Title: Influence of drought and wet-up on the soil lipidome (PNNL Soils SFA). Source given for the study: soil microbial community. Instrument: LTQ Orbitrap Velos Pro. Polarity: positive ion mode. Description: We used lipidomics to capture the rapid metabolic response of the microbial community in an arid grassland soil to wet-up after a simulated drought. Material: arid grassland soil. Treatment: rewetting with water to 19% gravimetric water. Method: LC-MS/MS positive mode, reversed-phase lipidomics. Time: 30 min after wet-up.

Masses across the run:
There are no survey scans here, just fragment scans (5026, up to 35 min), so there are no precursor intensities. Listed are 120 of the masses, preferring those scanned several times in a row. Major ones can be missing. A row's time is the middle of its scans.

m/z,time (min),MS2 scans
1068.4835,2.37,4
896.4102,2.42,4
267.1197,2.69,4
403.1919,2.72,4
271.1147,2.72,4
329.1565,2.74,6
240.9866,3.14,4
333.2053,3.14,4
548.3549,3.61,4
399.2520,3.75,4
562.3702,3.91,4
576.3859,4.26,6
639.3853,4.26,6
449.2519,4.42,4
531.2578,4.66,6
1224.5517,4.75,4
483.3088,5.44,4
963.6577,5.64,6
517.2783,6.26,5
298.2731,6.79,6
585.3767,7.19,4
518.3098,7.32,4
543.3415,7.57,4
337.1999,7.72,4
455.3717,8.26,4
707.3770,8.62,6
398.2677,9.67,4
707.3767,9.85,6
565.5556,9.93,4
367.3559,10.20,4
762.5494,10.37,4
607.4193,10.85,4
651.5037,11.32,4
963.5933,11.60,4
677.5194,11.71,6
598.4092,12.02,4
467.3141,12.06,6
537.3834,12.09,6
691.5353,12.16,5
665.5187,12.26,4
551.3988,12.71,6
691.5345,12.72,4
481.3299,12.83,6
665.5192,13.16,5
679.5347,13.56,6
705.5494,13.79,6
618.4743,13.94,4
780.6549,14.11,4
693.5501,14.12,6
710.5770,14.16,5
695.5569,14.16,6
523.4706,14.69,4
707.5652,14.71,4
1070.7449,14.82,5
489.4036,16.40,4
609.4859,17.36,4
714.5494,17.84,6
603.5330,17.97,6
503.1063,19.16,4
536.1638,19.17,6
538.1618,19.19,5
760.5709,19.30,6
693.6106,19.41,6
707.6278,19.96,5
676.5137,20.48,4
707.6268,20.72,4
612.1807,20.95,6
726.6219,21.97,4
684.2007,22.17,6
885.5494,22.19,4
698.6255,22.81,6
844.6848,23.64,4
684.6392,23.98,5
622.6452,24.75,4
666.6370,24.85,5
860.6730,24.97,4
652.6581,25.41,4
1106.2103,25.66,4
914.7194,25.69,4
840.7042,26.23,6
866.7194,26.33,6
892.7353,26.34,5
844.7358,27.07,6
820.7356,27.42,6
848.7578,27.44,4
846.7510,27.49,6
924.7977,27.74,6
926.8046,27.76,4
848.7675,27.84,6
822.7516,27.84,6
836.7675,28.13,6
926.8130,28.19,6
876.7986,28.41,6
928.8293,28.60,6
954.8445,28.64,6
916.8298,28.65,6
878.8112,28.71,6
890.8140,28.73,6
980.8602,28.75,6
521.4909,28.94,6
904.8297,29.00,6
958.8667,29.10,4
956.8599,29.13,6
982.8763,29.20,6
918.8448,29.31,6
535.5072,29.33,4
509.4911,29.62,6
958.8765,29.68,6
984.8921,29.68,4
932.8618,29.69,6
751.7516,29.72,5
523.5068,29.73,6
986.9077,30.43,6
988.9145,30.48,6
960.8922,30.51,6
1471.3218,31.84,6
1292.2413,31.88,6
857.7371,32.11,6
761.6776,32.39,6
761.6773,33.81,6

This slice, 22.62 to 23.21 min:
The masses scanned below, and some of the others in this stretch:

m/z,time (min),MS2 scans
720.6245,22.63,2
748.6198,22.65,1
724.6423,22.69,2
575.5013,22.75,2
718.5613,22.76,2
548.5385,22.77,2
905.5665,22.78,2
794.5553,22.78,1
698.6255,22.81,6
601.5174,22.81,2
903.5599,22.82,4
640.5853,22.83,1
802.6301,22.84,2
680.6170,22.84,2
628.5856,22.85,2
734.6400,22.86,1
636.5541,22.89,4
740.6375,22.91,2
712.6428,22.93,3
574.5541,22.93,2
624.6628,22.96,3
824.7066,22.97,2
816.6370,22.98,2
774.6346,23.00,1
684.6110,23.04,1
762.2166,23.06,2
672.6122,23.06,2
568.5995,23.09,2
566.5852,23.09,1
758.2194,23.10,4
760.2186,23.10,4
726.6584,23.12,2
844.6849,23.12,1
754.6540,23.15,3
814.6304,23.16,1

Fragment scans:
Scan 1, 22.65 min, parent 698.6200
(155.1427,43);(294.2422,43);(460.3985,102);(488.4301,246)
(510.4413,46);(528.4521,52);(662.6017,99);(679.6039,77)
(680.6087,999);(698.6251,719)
Likely inorganic or metal-containing ion. A better scan would help confirm this. (p = 0.78)

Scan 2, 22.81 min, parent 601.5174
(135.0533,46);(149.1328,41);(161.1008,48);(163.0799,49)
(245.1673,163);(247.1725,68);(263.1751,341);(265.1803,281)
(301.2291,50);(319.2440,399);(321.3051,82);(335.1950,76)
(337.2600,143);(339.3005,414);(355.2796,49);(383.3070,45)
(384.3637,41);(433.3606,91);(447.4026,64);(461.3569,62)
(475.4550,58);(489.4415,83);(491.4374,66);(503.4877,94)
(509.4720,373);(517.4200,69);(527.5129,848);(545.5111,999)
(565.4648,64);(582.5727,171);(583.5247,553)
Best ion formula, uncertain: C39H69O4+. A better scan would help confirm this. Some main peaks are unassigned, so the spectrum may be mixed.

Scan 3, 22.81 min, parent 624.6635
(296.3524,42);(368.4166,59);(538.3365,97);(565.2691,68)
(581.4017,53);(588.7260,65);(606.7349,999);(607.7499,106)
Likely inorganic or metal-containing ion. A better scan would help confirm this. (p = 0.78)

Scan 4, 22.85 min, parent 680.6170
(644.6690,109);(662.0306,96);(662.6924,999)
Likely inorganic or metal-containing ion. (p = 0.80)

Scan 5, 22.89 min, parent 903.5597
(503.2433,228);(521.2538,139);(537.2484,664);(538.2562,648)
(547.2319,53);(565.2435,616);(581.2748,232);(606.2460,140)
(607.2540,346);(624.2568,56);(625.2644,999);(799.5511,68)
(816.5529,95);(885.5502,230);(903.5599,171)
[M+H]+ of C55H74N4O7; a weak lead is C=Cc1c(C)c2cc3nc(c4c5nc(cc6[nH]c(cc1[nH]2)c(C)c6CC)C(C)=C5C(=O)OC4(O)C(=O)OC)C(CCC(=O)OCC=C(C)CCCC(C)CCCC(C)CCCC(C)C)C3C or something close to it. (p = 0.63). Likely class: Tetrapyrroles and derivatives.
Fragment ions: m/z 903.5599 C55H75N4O7+ precursor; m/z 885.5502 C55H73N4O6+; m/z 625.2644 C35H37N4O7+; m/z 607.2540 C35H35N4O6+; m/z 606.2460 C37H36NO7+; m/z 581.2748 C34H37N4O5+; m/z 565.2435 C33H33N4O5+; m/z 547.2319 C33H31N4O4+; m/z 538.2562 C34H36NO5+; m/z 537.2484 C32H33N4O4+

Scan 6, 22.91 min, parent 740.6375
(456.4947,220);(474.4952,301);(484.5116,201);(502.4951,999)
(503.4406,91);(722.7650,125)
Likely formula C44H85NO7 ([M+H]+, ion C44H86NO7+). (p = 0.92). Likely class: Glycerolipids. A better scan would help confirm this.
Fragment ions: m/z 502.4951 C34H64NO+

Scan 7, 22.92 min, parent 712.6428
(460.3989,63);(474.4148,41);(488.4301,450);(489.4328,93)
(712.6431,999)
Best ion formula, uncertain: C43H86NO6+.
Fragment ions: m/z 712.6431 C43H86NO6+ precursor; m/z 488.4301 C28H58NO5+; m/z 474.4148 C27H56NO5+; m/z 460.3989 C26H54NO5+

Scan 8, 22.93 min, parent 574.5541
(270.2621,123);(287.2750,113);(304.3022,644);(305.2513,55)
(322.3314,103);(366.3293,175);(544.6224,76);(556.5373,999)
Best ion formula, uncertain: C38H72NO2+. A better scan would help confirm this.

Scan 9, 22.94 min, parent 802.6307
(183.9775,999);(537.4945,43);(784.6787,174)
Best ion formula, uncertain: C45H89NO8P+. A better scan would help confirm this.

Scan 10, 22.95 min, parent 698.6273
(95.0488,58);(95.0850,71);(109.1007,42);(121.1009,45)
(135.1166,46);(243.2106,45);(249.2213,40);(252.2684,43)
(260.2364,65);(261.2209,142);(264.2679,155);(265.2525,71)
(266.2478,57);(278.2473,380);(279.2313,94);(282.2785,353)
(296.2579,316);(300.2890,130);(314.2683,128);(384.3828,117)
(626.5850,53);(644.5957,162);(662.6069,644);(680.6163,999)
Likely formula C42H83NO6 ([M+H]+, ion C42H84NO6+). (p = 0.98).
Fragment ions: m/z 680.6163 C42H82NO5+; m/z 662.6069 C42H80NO4+; m/z 644.5957 C42H78NO3+; m/z 626.5850 C42H76NO2+; m/z 384.3828 C24H50NO2+; m/z 314.2683 C18H36NO3+; m/z 300.2890 C18H38NO2+; m/z 296.2579 C18H34NO2+; m/z 282.2785 C18H36NO+; m/z 279.2313 C18H31O2+; m/z 278.2473 C18H32NO+; m/z 266.2478 C17H32NO+; m/z 265.2525 C18H33O+; m/z 264.2679 C18H34N+; m/z 261.2209 C18H29O+; m/z 260.2364 C18H30N+; m/z 252.2684 C17H34N+; m/z 249.2213 C17H29O+; m/z 243.2106 C18H27+; m/z 135.1166 C10H15+; m/z 121.1009 C9H13+; m/z 109.1007 C8H13+; m/z 95.0850 C7H11+; m/z 95.0488 C6H7O+

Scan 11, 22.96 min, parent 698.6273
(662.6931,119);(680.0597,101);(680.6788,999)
The ion is C42H84NO6+. A better scan would help confirm this. Some main peaks are unassigned, so the spectrum may be mixed.

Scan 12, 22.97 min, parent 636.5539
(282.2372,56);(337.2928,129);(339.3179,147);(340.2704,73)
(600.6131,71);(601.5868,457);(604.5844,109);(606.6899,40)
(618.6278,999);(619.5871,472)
The ion is C39H74NO5+. A better scan would help confirm this. Some main peaks are unassigned, so the spectrum may be mixed.

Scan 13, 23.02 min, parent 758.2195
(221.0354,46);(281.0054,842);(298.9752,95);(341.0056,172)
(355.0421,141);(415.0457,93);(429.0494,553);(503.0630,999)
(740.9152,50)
Likely siloxane background ion. A better scan would help confirm this. (p = 0.93)

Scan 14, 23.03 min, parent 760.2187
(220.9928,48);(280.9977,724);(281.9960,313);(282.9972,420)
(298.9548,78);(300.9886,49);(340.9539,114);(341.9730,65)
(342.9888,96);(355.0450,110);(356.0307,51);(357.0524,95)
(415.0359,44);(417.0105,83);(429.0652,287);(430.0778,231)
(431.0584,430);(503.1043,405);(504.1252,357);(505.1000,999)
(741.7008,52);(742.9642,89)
Likely siloxane background ion. A better scan would help confirm this. (p = 0.93)

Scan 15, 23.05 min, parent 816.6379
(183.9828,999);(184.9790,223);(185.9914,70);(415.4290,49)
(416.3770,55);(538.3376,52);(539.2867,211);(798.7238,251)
Best ion formula, uncertain: C46H89NO8P+. What was isolated is the M+2 isotope of that ion.

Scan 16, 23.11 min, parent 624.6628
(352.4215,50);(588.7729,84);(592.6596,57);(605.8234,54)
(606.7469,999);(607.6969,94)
Likely inorganic or metal-containing ion. A better scan would help confirm this. (p = 0.78)

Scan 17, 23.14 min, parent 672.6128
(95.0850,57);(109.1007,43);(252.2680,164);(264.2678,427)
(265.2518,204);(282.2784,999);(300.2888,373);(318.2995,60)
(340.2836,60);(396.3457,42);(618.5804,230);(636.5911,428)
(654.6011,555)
A weak lead: Cer 40:0;O5, C40H81NO6, [M+H]+. (p = 0.68).
Fragment ions: m/z 654.6011 C40H80NO5+; m/z 636.5911 C40H78NO4+; m/z 618.5804 C40H76NO3+; m/z 340.2836 C20H38NO3+; m/z 318.2995 C18H40NO3+; m/z 300.2888 C18H38NO2+; m/z 282.2784 C18H36NO+; m/z 265.2518 C18H33O+; m/z 264.2678 C18H34N+; m/z 252.2680 C17H34N+; m/z 109.1007 C8H13+; m/z 95.0850 C7H11+

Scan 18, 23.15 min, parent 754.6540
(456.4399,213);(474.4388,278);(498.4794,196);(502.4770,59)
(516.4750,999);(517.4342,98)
Likely formula C45H87NO7 ([M+H]+, ion C45H88NO7+). (p = 0.93). Likely class: Glycerolipids. A better scan would help confirm this.
Fragment ions: m/z 456.4399 C28H58NO3+

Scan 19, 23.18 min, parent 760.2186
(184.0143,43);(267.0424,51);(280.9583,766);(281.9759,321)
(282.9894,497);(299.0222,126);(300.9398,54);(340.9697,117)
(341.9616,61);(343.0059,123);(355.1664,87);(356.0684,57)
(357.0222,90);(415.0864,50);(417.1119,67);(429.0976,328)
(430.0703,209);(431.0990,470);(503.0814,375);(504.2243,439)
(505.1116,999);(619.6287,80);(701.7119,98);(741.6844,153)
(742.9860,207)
Likely siloxane background ion. A better scan would help confirm this. (p = 0.93)

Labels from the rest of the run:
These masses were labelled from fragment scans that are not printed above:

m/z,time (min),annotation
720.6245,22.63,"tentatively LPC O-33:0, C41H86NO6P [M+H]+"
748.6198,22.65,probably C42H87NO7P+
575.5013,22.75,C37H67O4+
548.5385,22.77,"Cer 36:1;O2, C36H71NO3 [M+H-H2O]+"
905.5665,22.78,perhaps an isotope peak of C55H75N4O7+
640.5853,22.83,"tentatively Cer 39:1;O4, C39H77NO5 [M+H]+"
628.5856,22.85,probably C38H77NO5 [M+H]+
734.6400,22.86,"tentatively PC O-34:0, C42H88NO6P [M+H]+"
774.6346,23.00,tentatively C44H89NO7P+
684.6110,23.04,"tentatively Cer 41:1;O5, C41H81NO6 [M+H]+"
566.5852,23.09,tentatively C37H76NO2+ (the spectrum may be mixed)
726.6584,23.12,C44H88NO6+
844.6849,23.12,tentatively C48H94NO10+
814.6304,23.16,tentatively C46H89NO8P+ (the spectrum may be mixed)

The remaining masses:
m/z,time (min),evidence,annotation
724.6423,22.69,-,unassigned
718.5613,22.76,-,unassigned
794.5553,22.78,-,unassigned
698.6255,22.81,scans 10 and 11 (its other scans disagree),probably C42H83NO6 [M+H]+
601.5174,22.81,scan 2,tentatively C39H69O4+ (the spectrum may be mixed)
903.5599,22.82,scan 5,"tentatively C=Cc1c(C)c2cc3nc(c4c5nc(cc6[nH]c(cc1[nH]2)c(C)c6CC)C(C)=C5C(=O)OC4(O)C(=O)OC)C(CCC(=O)OCC=C(C)CCCC(C)CCCC(C)CCCC(C)C)C3C or an isomer, C55H74N4O7 [M+H]+"
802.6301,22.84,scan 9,tentatively C45H89NO8P+
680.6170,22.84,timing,probably [M+H-H2O]+ of the molecule that gives 698.6255 (C42H83NO6)
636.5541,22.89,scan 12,probably C39H74NO5+ (the spectrum may be mixed)
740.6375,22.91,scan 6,probably C44H85NO7 [M+H]+
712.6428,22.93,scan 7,tentatively C43H86NO6+
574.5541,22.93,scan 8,tentatively C38H72NO2+
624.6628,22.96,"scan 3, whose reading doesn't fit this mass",unassigned
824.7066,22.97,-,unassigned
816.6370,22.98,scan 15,perhaps an isotope peak of C46H89NO8P+
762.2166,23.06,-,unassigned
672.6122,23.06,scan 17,"tentatively Cer 40:0;O5, C40H81NO6 [M+H]+"
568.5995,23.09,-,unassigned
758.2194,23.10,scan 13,probably a siloxane background ion
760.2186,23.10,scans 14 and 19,probably a siloxane background ion
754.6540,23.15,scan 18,probably C45H87NO7 [M+H]+

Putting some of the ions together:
- At 22.81 min, 2 masses probably come from one molecule, C42H83NO6: 698.6255 [M+H]+ and 680.6170 [M+H-H2O]+.